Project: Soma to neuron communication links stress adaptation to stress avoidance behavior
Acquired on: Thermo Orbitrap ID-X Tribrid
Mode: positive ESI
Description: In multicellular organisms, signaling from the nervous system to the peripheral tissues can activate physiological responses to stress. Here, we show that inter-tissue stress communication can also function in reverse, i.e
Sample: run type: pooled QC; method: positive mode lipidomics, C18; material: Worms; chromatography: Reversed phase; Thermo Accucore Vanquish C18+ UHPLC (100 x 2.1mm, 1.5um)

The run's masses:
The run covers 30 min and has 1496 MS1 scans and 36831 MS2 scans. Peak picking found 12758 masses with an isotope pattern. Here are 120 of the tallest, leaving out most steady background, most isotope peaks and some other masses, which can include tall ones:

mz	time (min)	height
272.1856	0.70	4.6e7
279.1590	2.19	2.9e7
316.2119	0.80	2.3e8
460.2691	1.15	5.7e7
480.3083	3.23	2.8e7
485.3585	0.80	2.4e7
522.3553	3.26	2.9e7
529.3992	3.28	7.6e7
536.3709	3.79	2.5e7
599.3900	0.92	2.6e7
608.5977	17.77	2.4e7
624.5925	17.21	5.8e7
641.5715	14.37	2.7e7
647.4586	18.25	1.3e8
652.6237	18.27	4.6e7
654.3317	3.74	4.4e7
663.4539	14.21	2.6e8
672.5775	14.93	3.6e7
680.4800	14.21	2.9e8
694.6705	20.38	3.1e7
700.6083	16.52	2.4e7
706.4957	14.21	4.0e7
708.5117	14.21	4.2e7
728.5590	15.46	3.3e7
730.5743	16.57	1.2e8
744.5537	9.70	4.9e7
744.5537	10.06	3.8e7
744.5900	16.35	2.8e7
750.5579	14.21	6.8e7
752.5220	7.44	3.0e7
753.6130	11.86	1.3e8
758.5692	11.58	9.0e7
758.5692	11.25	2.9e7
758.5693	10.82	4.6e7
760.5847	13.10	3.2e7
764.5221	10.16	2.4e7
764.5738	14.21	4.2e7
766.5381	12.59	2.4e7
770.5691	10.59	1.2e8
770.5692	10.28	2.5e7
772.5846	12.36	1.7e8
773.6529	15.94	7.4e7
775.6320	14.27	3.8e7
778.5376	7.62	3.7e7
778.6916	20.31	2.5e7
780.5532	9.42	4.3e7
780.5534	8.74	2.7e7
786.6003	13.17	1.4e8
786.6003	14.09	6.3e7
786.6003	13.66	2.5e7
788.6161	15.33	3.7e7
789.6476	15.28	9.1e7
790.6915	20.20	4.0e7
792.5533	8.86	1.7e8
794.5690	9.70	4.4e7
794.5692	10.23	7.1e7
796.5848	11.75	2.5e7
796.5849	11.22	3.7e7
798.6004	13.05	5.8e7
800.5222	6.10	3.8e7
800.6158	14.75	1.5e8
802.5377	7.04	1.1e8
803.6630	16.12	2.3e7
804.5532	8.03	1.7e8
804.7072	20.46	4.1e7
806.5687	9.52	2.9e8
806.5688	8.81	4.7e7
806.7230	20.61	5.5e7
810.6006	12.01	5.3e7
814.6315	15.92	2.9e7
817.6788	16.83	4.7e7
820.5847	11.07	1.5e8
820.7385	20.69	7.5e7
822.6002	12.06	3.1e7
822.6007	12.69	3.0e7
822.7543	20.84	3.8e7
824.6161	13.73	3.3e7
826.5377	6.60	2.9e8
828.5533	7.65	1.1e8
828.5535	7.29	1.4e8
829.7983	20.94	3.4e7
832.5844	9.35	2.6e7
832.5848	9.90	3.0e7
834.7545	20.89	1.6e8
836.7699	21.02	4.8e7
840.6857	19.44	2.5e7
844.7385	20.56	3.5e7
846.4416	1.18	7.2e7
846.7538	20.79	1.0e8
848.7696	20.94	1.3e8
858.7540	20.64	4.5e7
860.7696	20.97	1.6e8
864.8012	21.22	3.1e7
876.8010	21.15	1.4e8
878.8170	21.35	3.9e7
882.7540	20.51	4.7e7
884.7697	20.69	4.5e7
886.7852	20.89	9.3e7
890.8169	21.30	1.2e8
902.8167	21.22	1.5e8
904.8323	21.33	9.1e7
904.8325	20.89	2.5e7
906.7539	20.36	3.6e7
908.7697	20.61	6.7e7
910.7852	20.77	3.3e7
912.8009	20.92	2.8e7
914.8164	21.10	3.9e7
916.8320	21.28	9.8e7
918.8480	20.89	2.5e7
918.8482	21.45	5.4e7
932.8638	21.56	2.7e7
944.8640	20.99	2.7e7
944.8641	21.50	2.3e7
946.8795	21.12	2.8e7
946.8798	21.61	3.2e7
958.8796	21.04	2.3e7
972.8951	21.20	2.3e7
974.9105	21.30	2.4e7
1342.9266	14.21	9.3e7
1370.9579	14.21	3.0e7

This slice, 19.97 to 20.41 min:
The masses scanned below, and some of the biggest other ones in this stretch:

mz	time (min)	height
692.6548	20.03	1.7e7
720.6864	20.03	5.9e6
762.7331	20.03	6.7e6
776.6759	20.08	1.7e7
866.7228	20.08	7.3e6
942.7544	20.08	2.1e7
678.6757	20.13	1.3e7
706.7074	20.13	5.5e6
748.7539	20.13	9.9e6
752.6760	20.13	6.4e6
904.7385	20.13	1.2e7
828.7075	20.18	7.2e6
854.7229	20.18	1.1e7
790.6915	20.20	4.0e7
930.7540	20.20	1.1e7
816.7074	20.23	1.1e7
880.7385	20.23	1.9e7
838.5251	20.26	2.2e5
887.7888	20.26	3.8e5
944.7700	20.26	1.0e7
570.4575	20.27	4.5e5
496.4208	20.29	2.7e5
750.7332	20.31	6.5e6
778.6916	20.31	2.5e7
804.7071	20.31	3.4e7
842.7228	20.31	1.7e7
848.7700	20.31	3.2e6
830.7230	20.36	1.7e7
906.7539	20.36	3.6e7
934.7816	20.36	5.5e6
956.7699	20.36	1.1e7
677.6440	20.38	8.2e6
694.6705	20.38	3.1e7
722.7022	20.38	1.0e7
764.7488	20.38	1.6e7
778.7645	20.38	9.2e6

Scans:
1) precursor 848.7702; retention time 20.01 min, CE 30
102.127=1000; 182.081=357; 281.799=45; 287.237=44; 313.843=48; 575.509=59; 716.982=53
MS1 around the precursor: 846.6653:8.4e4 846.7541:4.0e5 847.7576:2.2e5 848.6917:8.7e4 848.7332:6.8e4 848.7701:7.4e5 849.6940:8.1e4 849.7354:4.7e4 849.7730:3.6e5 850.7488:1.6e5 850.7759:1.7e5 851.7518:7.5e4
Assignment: Ion formula C53H102NO6+; adduct and structure open. Class: Glycerolipids.
Peaks: 287.237 = C20H31O+ | 182.081 = C9H12NO3+

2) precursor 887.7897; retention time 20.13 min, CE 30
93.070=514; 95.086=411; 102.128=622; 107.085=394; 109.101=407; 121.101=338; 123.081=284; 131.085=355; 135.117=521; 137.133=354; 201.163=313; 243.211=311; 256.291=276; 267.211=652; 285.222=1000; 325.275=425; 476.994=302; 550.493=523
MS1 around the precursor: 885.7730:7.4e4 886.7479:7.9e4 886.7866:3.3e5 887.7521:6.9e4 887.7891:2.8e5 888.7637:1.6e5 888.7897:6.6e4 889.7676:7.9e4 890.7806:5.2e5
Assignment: Ion formula C56H104NO6+; adduct and structure open. The selected precursor is its M+1 isotope peak.

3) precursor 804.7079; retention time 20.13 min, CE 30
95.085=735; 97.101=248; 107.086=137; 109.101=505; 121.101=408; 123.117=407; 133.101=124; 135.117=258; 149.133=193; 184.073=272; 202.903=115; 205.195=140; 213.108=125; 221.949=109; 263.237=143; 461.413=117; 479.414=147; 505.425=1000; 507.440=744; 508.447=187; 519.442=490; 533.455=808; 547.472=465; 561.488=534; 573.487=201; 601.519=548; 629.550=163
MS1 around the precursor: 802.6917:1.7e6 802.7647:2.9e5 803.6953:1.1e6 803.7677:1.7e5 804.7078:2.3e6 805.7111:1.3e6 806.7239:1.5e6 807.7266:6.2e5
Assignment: triacylglycerol; TG 47:3; C50H90O6; [M+NH4]+.
Peaks: 629.550 = C41H73O4+ | 601.519 = C39H69O4+ | 573.487 = C37H65O4+ | 561.488 = C36H65O4+ | 547.472 = C35H63O4+ | 533.455 = C34H61O4+ | 507.440 = C32H59O4+ | 505.425 = C32H57O4+ | 263.237 = C18H31O+ | 205.195 = C15H25+ | 149.133 = C11H17+ | 135.117 = C10H15+ | 133.101 = C10H13+ | 123.117 = C9H15+ | 121.101 = C9H13+ | 109.101 = C8H13+ | 107.086 = C8H11+ | 97.101 = C7H13+ | 95.085 = C7H11+

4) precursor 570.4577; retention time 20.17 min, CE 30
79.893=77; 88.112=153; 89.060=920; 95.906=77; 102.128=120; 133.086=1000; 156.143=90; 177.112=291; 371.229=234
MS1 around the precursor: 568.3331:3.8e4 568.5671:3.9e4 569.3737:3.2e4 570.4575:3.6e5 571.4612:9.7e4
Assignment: C29H64NO9+; most likely C29H60O9 as [M+NH4]+. No structure assigned.
Possible structures for C29H60O9 [M+NH4]+ (probability): CCCCCCCCCCCC(C)OCCOCCOCCOCCOCCOCCOCCOCCO: 0.26 | CCCCCCCCCCCCCOCCOCCOCCOCCOCCOCCOCCOCCO: 0.14 | CCCCCCCCCCC(CC)OCCOCCOCCOCCOCCOCCOCCOCCO (in silico): 0.04 | CCCCCCC(CCCCCC)OCCOCCOCCOCCOCCOCCOCCOCCO (in silico): 0.03 | none of these: 0.53
Peaks: 177.112 = C8H17O4+ | 133.086 = C6H13O3+ | 89.060 = C4H9O2+

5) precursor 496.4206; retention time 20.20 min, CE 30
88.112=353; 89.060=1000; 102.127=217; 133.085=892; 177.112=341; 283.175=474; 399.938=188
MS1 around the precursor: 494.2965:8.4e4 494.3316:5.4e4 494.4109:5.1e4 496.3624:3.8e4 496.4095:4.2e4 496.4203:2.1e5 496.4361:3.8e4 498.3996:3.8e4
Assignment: Ion formula C26H58NO7+; adduct and structure open.
Peaks: 283.175 = C12H27O7+

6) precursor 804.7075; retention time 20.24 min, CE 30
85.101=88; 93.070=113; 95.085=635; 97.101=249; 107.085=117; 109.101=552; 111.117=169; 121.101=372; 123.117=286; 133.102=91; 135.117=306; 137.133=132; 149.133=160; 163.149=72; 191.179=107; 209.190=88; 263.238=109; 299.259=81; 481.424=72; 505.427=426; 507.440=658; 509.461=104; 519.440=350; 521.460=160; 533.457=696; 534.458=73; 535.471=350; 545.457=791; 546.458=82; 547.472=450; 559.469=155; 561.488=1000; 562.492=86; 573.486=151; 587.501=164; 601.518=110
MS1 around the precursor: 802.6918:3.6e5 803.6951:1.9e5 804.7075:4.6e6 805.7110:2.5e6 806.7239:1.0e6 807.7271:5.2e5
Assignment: triacylglycerol; TG 47:3; C50H90O6; [M+NH4]+.
Peaks: 601.518 = C39H69O4+ | 587.501 = C38H67O4+ | 573.486 = C37H65O4+ | 561.488 = C36H65O4+ | 547.472 = C35H63O4+ | 545.457 = C35H61O4+ | 535.471 = C34H63O4+ | 533.457 = C34H61O4+ | 519.440 = C33H59O4+ | 507.440 = C32H59O4+ | 481.424 = C30H57O4+ | 209.190 = C14H25O+ | 191.179 = C14H23+ | 163.149 = C12H19+ | 149.133 = C11H17+ | 137.133 = C10H17+ | 135.117 = C10H15+ | 133.102 = C10H13+ | 123.117 = C9H15+ | 121.101 = C9H13+ | 111.117 = C8H15+ | 109.101 = C8H13+ | 107.085 = C8H11+ | 97.101 = C7H13+ | 95.085 = C7H11+ | 93.070 = C7H9+ | 85.101 = C6H13+

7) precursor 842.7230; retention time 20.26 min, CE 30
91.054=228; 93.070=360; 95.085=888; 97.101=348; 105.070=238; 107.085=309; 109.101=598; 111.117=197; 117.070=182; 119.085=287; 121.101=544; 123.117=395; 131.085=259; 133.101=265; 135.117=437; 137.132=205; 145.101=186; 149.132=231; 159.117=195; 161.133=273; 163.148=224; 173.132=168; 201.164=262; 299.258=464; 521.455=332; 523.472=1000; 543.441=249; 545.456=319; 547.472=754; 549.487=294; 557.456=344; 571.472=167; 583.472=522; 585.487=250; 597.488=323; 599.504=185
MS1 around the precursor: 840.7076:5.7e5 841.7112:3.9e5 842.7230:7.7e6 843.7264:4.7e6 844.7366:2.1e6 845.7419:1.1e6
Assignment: [M+NH4]+ of TG 50:5, C53H92O6 (rule-based lipid annotation).
Peaks: 599.504 = C39H67O4+ | 597.488 = C39H65O4+ | 585.487 = C38H65O4+ | 583.472 = C38H63O4+ | 571.472 = C37H63O4+ | 557.456 = C36H61O4+ | 549.487 = C35H65O4+ | 547.472 = C35H63O4+ | 545.456 = C35H61O4+ | 543.441 = C35H59O4+ | 523.472 = C33H63O4+ | 521.455 = C33H61O4+ | 299.258 = C18H35O3+ | 201.164 = C15H21+ | 173.132 = C13H17+ | 163.148 = C12H19+ | 161.133 = C12H17+ | 159.117 = C12H15+ | 149.132 = C11H17+ | 145.101 = C11H13+ | 137.132 = C10H17+ | 135.117 = C10H15+ | 133.101 = C10H13+ | 131.085 = C10H11+ | 123.117 = C9H15+ | 121.101 = C9H13+ | 119.085 = C9H11+ | 117.070 = C9H9+ | 111.117 = C8H15+ | 109.101 = C8H13+ | 107.085 = C8H11+ | 105.070 = C8H9+ | 97.101 = C7H13+ | 95.085 = C7H11+ | 93.070 = C7H9+ | 91.054 = C7H7+

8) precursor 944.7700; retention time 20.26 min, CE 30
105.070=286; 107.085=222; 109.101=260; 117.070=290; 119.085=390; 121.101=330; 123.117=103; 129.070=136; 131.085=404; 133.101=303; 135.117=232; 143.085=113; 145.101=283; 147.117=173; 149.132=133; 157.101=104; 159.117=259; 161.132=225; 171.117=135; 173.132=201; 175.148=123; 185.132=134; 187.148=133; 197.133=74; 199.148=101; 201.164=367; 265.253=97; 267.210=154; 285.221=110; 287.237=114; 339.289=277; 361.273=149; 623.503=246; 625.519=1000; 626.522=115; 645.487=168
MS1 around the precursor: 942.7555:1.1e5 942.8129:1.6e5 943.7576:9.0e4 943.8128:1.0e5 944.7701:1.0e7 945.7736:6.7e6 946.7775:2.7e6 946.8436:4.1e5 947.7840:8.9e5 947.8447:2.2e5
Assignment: Level 3: TG 58:10 | C61H98O6 | [M+NH4]+.
Peaks: 645.487 = C43H65O4+ | 625.519 = C41H69O4+ | 623.503 = C41H67O4+ | 361.273 = C23H37O3+ | 339.289 = C21H39O3+ | 287.237 = C20H31O+ | 285.221 = C20H29O+ | 267.210 = C20H27+ | 265.253 = C18H33O+ | 201.164 = C15H21+ | 199.148 = C15H19+ | 187.148 = C14H19+ | 185.132 = C14H17+ | 175.148 = C13H19+ | 173.132 = C13H17+ | 171.117 = C13H15+ | 161.132 = C12H17+ | 159.117 = C12H15+ | 157.101 = C12H13+ | 149.132 = C11H17+ | 147.117 = C11H15+ | 145.101 = C11H13+ | 143.085 = C11H11+ | 135.117 = C10H15+ | 133.101 = C10H13+ | 131.085 = C10H11+ | 129.070 = C10H9+ | 123.117 = C9H15+ | 121.101 = C9H13+ | 119.085 = C9H11+ | 117.070 = C9H9+ | 109.101 = C8H13+ | 107.085 = C8H11+ | 105.070 = C8H9+

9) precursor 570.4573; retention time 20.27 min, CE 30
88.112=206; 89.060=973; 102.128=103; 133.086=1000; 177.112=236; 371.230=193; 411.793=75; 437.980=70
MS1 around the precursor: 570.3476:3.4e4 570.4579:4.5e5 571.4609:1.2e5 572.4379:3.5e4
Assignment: Ion formula C29H64NO9+; adduct and structure open.
Peaks: 177.112 = C8H17O4+ | 133.086 = C6H13O3+ | 89.060 = C4H9O2+

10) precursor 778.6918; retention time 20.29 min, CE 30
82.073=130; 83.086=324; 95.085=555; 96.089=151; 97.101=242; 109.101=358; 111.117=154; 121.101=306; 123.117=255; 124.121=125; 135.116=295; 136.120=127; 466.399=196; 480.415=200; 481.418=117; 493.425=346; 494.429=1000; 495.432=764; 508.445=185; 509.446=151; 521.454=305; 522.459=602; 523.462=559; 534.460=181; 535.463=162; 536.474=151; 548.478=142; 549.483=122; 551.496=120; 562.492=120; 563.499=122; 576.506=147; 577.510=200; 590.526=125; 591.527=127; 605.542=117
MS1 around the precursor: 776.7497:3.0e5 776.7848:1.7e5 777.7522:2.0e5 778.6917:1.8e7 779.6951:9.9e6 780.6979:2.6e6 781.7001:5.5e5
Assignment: Ion formula C48H92NO6+; adduct and structure open.

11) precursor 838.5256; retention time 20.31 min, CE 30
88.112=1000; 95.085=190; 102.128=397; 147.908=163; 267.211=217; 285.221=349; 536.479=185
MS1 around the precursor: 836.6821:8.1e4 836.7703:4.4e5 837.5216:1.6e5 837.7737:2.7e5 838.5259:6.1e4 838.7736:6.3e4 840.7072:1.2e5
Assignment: Small ions: 95.085 C7H11+, 88.112 C5H14N+. The spectrum may be mixed.

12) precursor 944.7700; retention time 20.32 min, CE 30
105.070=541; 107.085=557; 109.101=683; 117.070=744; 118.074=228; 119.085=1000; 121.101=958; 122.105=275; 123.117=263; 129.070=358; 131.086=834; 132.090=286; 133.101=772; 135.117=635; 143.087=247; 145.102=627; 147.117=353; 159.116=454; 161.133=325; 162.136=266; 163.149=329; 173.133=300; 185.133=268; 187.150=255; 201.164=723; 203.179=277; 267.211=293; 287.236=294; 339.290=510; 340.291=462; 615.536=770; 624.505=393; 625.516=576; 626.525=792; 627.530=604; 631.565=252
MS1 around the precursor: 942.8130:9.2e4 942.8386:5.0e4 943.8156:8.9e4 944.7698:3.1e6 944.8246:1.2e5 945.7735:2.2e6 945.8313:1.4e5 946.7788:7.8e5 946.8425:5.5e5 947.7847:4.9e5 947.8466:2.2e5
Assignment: Ion formula C61H102NO6+; adduct and structure open.
Peaks: 631.565 = C41H75O4+ | 626.525 = C41H70O4+• | 615.536 = C43H69NO+• | 287.236 = C20H31O+ | 267.211 = C20H27+ | 203.179 = C15H23+ | 201.164 = C15H21+ | 185.133 = C14H17+ | 173.133 = C13H17+ | 163.149 = C12H19+ | 159.116 = C12H15+ | 147.117 = C11H15+ | 145.102 = C11H13+ | 135.117 = C10H15+ | 133.101 = C10H13+ | 131.086 = C10H11+ | 129.070 = C10H9+ | 123.117 = C9H15+ | 121.101 = C9H13+ | 119.085 = C9H11+ | 117.070 = C9H9+ | 109.101 = C8H13+ | 107.085 = C8H11+ | 105.070 = C8H9+

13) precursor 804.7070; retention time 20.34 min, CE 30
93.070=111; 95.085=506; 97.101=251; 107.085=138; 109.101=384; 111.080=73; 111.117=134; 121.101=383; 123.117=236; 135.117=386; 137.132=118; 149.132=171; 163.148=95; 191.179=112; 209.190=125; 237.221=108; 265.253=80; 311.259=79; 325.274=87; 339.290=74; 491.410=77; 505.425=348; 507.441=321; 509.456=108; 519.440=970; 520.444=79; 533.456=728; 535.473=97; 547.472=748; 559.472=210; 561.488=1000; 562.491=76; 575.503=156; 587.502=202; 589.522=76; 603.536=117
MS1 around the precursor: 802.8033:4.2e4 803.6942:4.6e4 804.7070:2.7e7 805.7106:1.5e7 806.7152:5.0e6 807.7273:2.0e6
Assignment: triacylglycerol; TG 47:3; C50H90O6; [M+NH4]+.
Peaks: 587.502 = C38H67O4+ | 575.503 = C37H67O4+ | 561.488 = C36H65O4+ | 559.472 = C36H63O4+ | 547.472 = C35H63O4+ | 535.473 = C34H63O4+ | 533.456 = C34H61O4+ | 519.440 = C33H59O4+ | 509.456 = C32H61O4+ | 507.441 = C32H59O4+ | 505.425 = C32H57O4+ | 491.410 = C31H55O4+ | 339.290 = C21H39O3+ | 325.274 = C20H37O3+ | 265.253 = C18H33O+ | 237.221 = C16H29O+ | 209.190 = C14H25O+ | 191.179 = C14H23+ | 163.148 = C12H19+ | 149.132 = C11H17+ | 137.132 = C10H17+ | 135.117 = C10H15+ | 123.117 = C9H15+ | 121.101 = C9H13+ | 111.117 = C8H15+ | 111.080 = C7H11O+ | 109.101 = C8H13+ | 107.085 = C8H11+ | 97.101 = C7H13+ | 95.085 = C7H11+ | 93.070 = C7H9+

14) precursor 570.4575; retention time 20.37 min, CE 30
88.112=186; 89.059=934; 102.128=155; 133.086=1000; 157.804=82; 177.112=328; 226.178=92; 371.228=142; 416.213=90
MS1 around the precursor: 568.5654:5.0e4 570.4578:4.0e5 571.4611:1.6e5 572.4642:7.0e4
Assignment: C29H64NO9+; most likely C29H60O9 as [M+NH4]+. No structure assigned.
Possible structures for C29H60O9 [M+NH4]+ (probability): CCCCCCCCCCCC(C)OCCOCCOCCOCCOCCOCCOCCOCCO: 0.26 | CCCCCCCCCCCCCOCCOCCOCCOCCOCCOCCOCCOCCO: 0.14 | CCCCCCCCCCC(CC)OCCOCCOCCOCCOCCOCCOCCOCCO (in silico): 0.04 | CCCCCCC(CCCCCC)OCCOCCOCCOCCOCCOCCOCCOCCO (in silico): 0.03 | none of these: 0.53
Peaks: 371.228 = C16H35O9+ | 177.112 = C8H17O4+ | 133.086 = C6H13O3+ | 89.059 = C4H9O2+

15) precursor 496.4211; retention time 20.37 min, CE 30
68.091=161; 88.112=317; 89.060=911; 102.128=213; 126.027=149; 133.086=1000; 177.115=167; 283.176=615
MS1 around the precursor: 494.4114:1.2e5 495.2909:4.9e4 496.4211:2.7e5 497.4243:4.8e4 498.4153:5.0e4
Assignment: Ion formula C26H58NO7+; adduct and structure open.
Peaks: 283.176 = C12H27O7+

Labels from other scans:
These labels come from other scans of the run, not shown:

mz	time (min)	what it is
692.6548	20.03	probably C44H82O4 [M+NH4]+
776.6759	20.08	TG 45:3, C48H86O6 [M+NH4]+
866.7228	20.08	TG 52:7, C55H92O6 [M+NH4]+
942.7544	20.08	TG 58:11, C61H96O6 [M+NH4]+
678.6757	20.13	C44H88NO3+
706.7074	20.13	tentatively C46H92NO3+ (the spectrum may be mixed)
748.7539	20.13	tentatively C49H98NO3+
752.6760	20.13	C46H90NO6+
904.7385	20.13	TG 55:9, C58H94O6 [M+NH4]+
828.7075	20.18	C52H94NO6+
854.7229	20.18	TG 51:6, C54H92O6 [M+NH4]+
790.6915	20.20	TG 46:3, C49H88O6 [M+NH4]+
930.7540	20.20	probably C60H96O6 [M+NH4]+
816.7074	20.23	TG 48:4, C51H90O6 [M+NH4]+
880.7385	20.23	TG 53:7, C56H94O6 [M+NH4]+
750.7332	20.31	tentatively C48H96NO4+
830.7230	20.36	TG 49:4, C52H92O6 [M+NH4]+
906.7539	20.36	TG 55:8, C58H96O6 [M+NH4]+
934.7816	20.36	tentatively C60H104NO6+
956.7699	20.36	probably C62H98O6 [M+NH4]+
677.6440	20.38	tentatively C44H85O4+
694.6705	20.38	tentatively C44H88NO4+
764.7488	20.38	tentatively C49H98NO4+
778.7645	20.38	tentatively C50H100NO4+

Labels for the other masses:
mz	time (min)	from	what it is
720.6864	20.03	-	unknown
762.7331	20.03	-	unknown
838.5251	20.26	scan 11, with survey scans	probably an isotope peak of 837.5217
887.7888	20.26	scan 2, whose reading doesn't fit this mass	unknown
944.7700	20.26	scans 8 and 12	TG 58:10, C61H98O6 [M+NH4]+
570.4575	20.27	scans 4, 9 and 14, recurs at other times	probably C29H60O9 [M+NH4]+ (perhaps background, or a peak's tail)
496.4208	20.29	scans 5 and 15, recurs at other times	C26H58NO7+ (perhaps background, or a peak's tail)
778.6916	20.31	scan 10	probably C48H92NO6+
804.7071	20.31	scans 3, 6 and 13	TG 47:3, C50H90O6 [M+NH4]+
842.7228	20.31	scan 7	TG 50:5, C53H92O6 [M+NH4]+
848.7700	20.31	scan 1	C53H102NO6+
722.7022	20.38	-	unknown